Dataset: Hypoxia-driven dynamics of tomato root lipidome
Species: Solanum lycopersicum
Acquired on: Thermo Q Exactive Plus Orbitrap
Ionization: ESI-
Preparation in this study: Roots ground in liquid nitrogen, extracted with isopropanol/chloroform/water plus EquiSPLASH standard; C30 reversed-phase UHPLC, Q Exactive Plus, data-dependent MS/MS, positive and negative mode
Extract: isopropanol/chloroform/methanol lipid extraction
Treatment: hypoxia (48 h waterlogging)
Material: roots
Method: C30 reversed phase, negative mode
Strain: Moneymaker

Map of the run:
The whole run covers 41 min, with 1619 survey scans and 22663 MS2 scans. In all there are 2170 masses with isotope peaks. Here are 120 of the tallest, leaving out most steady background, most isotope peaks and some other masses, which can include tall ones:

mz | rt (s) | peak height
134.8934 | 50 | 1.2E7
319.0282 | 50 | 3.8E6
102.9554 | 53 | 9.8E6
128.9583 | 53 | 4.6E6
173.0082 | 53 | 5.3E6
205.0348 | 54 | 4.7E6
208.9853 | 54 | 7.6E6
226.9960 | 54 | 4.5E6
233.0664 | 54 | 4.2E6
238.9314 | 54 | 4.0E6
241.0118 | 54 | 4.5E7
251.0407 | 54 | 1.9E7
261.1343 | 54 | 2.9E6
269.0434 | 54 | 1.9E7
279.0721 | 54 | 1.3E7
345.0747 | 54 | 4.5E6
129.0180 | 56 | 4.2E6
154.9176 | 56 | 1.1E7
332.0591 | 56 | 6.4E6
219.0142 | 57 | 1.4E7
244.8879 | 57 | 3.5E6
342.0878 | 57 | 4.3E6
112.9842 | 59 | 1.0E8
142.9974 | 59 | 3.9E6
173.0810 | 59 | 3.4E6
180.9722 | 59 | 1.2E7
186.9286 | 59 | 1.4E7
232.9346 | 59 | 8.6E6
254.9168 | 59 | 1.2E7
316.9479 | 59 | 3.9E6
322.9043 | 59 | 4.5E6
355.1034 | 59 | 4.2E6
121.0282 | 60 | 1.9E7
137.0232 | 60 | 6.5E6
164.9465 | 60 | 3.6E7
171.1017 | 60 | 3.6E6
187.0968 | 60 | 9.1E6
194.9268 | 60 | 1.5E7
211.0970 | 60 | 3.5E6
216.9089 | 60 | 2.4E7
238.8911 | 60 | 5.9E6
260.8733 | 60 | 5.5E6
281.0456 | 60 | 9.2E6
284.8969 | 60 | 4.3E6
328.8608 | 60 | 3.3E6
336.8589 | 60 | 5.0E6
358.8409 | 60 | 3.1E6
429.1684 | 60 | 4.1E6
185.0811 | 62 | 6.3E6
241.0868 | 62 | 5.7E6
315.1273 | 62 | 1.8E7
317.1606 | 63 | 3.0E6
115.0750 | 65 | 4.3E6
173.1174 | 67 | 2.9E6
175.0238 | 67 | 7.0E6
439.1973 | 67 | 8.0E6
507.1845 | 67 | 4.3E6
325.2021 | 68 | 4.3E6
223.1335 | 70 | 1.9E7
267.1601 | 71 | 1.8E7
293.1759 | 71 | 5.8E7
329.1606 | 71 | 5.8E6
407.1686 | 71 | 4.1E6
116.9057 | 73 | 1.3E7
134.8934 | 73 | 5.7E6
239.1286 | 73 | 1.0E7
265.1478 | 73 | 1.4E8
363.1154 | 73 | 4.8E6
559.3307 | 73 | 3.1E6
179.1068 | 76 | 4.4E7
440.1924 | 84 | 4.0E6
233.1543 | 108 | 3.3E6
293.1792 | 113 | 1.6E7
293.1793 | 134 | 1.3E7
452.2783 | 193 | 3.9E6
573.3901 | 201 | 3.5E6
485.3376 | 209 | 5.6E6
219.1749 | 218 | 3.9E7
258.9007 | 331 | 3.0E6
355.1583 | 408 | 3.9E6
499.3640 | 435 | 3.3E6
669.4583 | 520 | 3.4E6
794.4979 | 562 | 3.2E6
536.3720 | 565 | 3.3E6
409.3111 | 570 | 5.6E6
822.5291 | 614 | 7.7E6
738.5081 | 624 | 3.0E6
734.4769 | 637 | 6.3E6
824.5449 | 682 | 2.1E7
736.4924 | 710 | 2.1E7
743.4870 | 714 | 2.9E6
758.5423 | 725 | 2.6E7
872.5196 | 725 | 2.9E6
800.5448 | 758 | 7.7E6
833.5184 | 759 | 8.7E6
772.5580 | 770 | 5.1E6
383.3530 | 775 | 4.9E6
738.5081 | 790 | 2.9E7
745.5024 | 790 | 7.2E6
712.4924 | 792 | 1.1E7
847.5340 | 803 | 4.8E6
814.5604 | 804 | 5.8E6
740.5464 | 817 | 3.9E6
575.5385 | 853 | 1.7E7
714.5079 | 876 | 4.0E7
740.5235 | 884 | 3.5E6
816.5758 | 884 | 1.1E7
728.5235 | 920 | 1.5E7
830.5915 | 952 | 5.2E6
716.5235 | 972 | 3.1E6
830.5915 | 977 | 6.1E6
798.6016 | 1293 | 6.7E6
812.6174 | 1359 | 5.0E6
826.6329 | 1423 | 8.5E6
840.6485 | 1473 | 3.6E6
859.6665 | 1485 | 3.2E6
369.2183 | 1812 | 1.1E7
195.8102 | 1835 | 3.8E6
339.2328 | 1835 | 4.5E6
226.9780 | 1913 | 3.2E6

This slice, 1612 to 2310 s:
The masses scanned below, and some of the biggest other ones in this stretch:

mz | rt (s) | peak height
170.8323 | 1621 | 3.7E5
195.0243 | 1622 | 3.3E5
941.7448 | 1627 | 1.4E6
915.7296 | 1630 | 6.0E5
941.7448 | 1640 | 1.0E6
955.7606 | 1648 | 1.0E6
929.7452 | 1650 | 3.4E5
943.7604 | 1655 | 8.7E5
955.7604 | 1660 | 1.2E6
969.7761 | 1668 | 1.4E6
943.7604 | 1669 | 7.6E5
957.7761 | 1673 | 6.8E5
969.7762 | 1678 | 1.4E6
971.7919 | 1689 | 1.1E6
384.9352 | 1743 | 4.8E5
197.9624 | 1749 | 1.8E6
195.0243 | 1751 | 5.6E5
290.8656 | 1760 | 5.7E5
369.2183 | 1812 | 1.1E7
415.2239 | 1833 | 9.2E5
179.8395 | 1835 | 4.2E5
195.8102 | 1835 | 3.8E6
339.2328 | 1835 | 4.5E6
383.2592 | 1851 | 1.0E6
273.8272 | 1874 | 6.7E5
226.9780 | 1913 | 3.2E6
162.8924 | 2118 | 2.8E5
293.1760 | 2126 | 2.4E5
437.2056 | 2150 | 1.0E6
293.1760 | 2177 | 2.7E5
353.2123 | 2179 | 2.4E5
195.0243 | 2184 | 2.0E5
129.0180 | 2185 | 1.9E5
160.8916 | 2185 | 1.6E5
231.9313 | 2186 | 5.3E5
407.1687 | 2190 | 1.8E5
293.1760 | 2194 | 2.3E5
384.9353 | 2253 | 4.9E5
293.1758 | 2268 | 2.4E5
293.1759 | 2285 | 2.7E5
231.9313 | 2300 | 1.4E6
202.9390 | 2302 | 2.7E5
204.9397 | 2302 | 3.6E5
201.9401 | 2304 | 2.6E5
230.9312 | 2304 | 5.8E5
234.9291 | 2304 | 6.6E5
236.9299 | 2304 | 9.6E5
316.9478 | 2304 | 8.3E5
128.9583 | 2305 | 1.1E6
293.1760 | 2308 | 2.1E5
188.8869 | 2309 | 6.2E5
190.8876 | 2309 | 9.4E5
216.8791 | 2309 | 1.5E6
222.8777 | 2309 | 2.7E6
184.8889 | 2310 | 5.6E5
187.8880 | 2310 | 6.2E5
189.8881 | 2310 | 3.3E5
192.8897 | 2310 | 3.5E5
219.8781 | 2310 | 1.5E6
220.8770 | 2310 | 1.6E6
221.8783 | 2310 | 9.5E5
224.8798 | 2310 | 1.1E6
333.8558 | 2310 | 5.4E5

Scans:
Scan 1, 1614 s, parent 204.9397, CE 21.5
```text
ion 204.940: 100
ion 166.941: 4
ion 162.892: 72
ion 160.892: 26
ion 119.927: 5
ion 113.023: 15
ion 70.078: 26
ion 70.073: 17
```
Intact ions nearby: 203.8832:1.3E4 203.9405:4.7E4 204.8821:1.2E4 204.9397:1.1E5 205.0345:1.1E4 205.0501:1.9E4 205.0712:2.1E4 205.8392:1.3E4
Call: Reads as inorganic or metal-containing ion.

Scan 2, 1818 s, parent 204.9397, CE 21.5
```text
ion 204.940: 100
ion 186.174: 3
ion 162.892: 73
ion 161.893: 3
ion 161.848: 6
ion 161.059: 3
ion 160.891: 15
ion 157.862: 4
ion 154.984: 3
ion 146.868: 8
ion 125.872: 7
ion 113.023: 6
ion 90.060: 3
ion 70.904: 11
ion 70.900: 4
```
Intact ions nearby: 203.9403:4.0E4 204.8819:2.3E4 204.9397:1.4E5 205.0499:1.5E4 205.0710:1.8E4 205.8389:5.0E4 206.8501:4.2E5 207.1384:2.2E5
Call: Reads as inorganic or metal-containing ion.

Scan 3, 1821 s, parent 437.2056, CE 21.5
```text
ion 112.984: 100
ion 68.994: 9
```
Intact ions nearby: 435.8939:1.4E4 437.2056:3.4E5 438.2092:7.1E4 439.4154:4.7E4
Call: Tentative composition C23H30N2NaO5-. Another ion of the same compound would help confirm this.

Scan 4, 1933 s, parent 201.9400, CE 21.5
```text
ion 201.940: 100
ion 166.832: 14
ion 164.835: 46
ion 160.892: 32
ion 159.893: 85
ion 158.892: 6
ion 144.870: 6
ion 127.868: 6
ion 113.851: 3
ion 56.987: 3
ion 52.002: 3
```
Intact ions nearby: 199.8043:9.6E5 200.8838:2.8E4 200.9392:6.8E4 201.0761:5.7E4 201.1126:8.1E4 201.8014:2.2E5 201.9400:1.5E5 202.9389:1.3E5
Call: Reads as inorganic or metal-containing ion. The spectrum may be mixed.

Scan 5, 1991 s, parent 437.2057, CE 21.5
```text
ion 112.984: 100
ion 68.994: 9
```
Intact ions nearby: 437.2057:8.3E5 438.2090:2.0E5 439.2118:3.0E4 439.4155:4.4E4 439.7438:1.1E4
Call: Tentative composition C23H30N2NaO5-. Another ion of the same compound would help confirm this.

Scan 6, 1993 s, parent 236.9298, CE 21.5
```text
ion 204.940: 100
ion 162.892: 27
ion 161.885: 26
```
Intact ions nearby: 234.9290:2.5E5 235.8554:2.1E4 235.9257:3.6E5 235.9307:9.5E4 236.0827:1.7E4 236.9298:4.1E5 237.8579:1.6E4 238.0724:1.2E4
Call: Reads as inorganic or metal-containing ion.

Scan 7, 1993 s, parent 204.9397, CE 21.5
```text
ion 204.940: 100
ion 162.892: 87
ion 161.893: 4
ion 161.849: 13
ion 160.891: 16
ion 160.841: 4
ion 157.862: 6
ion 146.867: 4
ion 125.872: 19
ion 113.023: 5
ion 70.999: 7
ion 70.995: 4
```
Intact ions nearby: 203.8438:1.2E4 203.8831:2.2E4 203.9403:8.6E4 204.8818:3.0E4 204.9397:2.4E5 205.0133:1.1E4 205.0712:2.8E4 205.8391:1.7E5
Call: Reads as inorganic or metal-containing ion.

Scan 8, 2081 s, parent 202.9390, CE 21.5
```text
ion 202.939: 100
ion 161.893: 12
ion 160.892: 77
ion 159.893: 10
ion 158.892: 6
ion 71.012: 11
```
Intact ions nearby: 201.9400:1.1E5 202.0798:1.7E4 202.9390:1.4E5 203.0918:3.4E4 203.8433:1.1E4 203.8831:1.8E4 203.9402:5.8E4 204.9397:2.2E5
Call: Reads as inorganic or metal-containing ion.

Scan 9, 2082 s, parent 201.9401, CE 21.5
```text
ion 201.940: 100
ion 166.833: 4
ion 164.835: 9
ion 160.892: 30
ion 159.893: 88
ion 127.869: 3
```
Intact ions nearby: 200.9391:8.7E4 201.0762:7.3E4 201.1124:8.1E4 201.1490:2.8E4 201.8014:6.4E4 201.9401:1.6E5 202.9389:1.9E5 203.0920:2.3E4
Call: Reads as inorganic or metal-containing ion.

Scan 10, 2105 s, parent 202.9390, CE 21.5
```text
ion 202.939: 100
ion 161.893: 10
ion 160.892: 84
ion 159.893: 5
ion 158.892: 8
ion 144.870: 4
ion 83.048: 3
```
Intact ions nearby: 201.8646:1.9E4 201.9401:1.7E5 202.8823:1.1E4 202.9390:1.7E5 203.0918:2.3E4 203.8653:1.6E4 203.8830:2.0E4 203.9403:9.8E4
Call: Reads as inorganic or metal-containing ion.

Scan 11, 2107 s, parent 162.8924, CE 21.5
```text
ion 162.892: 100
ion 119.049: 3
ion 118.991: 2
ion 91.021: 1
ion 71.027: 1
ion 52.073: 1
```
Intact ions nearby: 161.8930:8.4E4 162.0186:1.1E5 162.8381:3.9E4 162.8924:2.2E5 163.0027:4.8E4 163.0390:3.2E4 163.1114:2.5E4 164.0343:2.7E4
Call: Reads as inorganic or metal-containing ion. This scan alone may not settle the call.

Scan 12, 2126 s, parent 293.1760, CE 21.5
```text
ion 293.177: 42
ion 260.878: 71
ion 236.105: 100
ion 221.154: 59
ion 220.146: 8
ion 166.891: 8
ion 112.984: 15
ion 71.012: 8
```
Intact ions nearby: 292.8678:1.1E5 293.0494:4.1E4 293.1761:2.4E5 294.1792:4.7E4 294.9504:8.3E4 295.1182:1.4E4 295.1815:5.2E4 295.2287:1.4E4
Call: Ion C17H25O4-, likely [M-H]- of C17H26O4; structure open.
Annotated peaks: m/z 221.154 C14H21O2-; m/z 236.105 C13H16O4-•; m/z 293.177 C17H25O4- precursor
Possible structures for C17H26O4 [M-H]- (probability): CC(C)(C)C1=CC(O)(CCC(=O)O)C=C(C(C)(C)C)C1=O (36%); CCOC(=O)C1=CC(O)(C(C)(C)C)C(=O)C(C(C)(C)C)=C1 (4%); (3,5-ditert-butyl-4-hydroxyphenyl) 3-hydroxypropanoate, CC(C)(C)c1cc(OC(=O)CCO)cc(C(C)(C)C)c1O (4%); something else (56%)

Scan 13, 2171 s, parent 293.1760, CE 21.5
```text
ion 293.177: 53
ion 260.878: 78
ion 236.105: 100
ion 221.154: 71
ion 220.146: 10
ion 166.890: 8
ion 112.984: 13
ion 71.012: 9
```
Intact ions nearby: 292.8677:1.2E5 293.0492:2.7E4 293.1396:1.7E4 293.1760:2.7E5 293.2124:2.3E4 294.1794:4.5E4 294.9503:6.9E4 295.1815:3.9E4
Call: Ion C17H25O4-, likely [M-H]- of C17H26O4; structure open.
Annotated peaks: m/z 221.154 C14H21O2-; m/z 236.105 C13H16O4-•; m/z 293.177 C17H25O4- precursor
Possible structures for C17H26O4 [M-H]- (probability): CC(C)(C)C1=CC(O)(CCC(=O)O)C=C(C(C)(C)C)C1=O (36%); CCOC(=O)C1=CC(O)(C(C)(C)C)C(=O)C(C(C)(C)C)=C1 (4%); (3,5-ditert-butyl-4-hydroxyphenyl) 3-hydroxypropanoate, CC(C)(C)c1cc(OC(=O)CCO)cc(C(C)(C)C)c1O (4%); something else (56%)

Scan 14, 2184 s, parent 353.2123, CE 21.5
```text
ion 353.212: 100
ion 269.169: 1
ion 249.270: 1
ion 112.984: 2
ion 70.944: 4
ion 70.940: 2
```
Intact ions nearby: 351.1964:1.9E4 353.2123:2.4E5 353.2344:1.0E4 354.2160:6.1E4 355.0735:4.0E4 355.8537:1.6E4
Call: Tentative composition C23H29O3-. This scan alone may not settle the call.

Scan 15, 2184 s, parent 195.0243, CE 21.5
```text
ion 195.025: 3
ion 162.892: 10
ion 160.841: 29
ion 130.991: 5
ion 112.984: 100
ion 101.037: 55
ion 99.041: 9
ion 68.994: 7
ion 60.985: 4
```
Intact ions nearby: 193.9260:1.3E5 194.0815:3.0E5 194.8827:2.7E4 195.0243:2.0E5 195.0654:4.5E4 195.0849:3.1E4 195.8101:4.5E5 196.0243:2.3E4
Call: Reads as inorganic or metal-containing ion.

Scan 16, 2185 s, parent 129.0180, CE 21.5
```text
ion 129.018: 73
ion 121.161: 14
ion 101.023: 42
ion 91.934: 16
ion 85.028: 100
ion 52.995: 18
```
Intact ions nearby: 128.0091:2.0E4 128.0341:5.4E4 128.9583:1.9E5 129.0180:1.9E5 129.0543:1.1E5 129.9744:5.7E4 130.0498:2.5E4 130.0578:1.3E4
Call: Reads as inorganic or metal-containing ion. This scan alone may not settle the call. The spectrum may be mixed.

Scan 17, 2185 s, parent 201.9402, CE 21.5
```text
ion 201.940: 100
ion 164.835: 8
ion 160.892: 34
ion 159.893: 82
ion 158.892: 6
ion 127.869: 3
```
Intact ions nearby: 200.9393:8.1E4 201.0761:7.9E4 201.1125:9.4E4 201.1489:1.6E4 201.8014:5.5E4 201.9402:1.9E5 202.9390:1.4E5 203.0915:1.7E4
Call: Reads as inorganic or metal-containing ion.

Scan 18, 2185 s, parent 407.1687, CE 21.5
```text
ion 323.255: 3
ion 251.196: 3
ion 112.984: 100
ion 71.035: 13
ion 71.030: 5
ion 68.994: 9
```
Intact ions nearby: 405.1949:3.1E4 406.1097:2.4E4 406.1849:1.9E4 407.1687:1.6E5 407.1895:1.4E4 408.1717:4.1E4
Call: The ion is C19H26F3O6-. Another ion of the same compound would help confirm this.

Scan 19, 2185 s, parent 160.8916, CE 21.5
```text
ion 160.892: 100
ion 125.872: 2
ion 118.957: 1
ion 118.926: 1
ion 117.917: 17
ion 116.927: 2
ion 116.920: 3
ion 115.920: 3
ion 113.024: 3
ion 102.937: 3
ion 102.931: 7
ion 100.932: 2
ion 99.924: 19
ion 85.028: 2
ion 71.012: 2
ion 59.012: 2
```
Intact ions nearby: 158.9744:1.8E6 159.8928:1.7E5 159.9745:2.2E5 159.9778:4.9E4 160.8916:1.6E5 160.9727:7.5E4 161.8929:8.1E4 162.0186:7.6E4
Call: Reads as inorganic or metal-containing ion. The spectrum may be mixed.

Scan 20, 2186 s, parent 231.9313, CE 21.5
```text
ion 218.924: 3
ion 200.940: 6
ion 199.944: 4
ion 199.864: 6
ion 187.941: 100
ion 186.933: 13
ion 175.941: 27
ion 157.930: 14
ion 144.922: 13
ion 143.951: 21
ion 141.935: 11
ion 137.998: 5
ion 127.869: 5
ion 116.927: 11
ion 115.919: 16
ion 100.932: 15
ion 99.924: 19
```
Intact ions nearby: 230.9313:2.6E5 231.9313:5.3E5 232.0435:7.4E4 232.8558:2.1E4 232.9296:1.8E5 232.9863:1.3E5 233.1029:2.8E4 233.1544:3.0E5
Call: Reads as inorganic or metal-containing ion.

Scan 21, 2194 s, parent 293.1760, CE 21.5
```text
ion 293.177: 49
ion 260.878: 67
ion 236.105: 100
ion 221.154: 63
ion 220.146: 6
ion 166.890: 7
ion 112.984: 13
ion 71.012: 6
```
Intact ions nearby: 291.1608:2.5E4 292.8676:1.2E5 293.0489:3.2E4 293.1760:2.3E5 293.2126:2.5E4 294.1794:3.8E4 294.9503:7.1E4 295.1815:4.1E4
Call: Ion C17H25O4-, likely [M-H]- of C17H26O4; structure open.
Annotated peaks: m/z 221.154 C14H21O2-; m/z 236.105 C13H16O4-•; m/z 293.177 C17H25O4- precursor
Possible structures for C17H26O4 [M-H]- (probability): CC(C)(C)C1=CC(O)(CCC(=O)O)C=C(C(C)(C)C)C1=O (36%); CCOC(=O)C1=CC(O)(C(C)(C)C)C(=O)C(C(C)(C)C)=C1 (4%); (3,5-ditert-butyl-4-hydroxyphenyl) 3-hydroxypropanoate, CC(C)(C)c1cc(OC(=O)CCO)cc(C(C)(C)C)c1O (4%); something else (56%)

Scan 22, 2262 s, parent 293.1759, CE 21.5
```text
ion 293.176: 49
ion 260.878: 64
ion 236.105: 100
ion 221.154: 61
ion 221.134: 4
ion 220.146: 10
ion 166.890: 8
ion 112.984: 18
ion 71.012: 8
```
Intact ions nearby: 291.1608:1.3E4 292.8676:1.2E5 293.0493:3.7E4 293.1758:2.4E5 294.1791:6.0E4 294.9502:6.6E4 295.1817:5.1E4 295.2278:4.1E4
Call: Ion C17H25O4-, likely [M-H]- of C17H26O4; structure open.
Annotated peaks: m/z 221.134 C17H17-; m/z 221.154 C14H21O2-; m/z 236.105 C13H16O4-•; m/z 293.176 C17H25O4- precursor
Possible structures for C17H26O4 [M-H]- (probability): CC(C)(C)C1=CC(O)(CCC(=O)O)C=C(C(C)(C)C)C1=O (36%); CCOC(=O)C1=CC(O)(C(C)(C)C)C(=O)C(C(C)(C)C)=C1 (4%); (3,5-ditert-butyl-4-hydroxyphenyl) 3-hydroxypropanoate, CC(C)(C)c1cc(OC(=O)CCO)cc(C(C)(C)C)c1O (4%); something else (56%)

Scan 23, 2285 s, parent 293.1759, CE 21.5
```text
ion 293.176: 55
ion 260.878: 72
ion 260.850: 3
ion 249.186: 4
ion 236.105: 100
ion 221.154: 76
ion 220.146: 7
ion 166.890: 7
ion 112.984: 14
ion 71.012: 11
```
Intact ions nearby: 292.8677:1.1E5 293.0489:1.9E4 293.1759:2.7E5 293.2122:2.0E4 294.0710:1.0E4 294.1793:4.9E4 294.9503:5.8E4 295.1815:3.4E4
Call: Ion C17H25O4-, likely [M-H]- of C17H26O4; structure open.
Annotated peaks: m/z 221.154 C14H21O2-; m/z 236.105 C13H16O4-•; m/z 293.176 C17H25O4- precursor
Possible structures for C17H26O4 [M-H]- (probability): CC(C)(C)C1=CC(O)(CCC(=O)O)C=C(C(C)(C)C)C1=O (36%); CCOC(=O)C1=CC(O)(C(C)(C)C)C(=O)C(C(C)(C)C)=C1 (4%); (3,5-ditert-butyl-4-hydroxyphenyl) 3-hydroxypropanoate, CC(C)(C)c1cc(OC(=O)CCO)cc(C(C)(C)C)c1O (4%); something else (56%)

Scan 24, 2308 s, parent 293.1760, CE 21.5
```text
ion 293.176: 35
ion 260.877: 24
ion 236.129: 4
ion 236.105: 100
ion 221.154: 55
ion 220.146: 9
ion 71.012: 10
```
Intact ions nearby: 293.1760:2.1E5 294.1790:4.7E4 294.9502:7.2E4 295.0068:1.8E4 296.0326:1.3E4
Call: Ion C17H25O4-, likely [M-H]- of C17H26O4; structure open.
Annotated peaks: m/z 221.154 C14H21O2-; m/z 236.105 C13H16O4-•; m/z 293.176 C17H25O4- precursor
Possible structures for C17H26O4 [M-H]- (probability): CC(C)(C)C1=CC(O)(CCC(=O)O)C=C(C(C)(C)C)C1=O (37%); CCOC(=O)C1=CC(O)(C(C)(C)C)C(=O)C(C(C)(C)C)=C1 (4%); (3,5-ditert-butyl-4-hydroxyphenyl) 3-hydroxypropanoate, CC(C)(C)c1cc(OC(=O)CCO)cc(C(C)(C)C)c1O (4%); something else (55%)

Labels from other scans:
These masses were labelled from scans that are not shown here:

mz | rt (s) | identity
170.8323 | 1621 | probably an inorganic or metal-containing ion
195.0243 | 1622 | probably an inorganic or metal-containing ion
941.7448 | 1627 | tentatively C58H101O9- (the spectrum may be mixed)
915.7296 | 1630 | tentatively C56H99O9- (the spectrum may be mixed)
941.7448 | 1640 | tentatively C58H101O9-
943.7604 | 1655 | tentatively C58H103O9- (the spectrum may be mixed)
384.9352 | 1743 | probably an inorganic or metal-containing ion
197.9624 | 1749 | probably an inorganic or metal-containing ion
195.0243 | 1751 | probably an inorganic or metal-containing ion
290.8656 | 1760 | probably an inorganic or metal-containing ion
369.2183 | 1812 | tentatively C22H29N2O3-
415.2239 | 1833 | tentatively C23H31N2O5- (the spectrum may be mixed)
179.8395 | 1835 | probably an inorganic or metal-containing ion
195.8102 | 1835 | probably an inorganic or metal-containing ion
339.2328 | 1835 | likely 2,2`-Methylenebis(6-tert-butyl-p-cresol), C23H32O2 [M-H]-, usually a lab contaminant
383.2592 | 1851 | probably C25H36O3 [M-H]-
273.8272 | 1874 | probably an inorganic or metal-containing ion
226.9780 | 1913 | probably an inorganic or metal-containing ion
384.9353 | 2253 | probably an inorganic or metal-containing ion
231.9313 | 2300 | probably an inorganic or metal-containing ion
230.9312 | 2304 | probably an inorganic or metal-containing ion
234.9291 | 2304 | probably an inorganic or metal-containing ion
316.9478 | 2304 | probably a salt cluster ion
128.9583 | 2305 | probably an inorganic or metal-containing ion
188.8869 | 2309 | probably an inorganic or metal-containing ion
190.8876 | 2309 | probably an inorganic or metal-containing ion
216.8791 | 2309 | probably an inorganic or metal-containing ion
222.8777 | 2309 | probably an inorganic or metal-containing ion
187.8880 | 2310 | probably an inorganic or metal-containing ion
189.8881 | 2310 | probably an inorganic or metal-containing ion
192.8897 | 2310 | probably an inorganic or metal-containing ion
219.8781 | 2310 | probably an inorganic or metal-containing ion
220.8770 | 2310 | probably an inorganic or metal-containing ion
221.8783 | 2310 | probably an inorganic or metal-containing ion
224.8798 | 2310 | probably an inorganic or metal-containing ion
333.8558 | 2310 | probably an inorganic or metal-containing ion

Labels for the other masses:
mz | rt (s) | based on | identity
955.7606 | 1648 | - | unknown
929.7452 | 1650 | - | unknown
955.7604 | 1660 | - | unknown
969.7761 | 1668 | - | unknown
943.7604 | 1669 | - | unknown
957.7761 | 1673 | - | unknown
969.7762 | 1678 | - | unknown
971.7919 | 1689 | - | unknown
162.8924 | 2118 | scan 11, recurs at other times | probably an inorganic or metal-containing ion (perhaps background, or a peak's tail)
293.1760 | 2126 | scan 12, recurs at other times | probably C17H26O4 [M-H]- (perhaps background, or a peak's tail)
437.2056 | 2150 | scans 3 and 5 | tentatively C23H30N2NaO5-
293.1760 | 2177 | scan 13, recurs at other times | probably C17H26O4 [M-H]- (perhaps background, or a peak's tail)
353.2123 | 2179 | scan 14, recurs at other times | tentatively C23H29O3- (perhaps background, or a peak's tail)
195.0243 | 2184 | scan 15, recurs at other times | probably an inorganic or metal-containing ion (perhaps background, or a peak's tail)
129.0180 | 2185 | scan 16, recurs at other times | probably an inorganic or metal-containing ion (perhaps background, or a peak's tail)
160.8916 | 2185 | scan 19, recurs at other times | probably an inorganic or metal-containing ion (perhaps background, or a peak's tail)
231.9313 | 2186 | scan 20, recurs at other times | probably an inorganic or metal-containing ion (perhaps background, or a peak's tail)
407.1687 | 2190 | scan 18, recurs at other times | probably C19H26F3O6- (perhaps background, or a peak's tail)
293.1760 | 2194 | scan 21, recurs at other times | probably C17H26O4 [M-H]- (perhaps background, or a peak's tail)
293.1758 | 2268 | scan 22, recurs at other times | probably C17H26O4 [M-H]- (perhaps background, or a peak's tail)
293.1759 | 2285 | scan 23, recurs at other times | probably C17H26O4 [M-H]- (perhaps background, or a peak's tail)
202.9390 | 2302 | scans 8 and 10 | probably an inorganic or metal-containing ion
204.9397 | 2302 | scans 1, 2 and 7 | probably an inorganic or metal-containing ion
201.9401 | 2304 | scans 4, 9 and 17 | probably an inorganic or metal-containing ion
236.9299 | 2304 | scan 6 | probably an inorganic or metal-containing ion
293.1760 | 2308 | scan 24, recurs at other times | probably C17H26O4 [M-H]- (perhaps background, or a peak's tail)
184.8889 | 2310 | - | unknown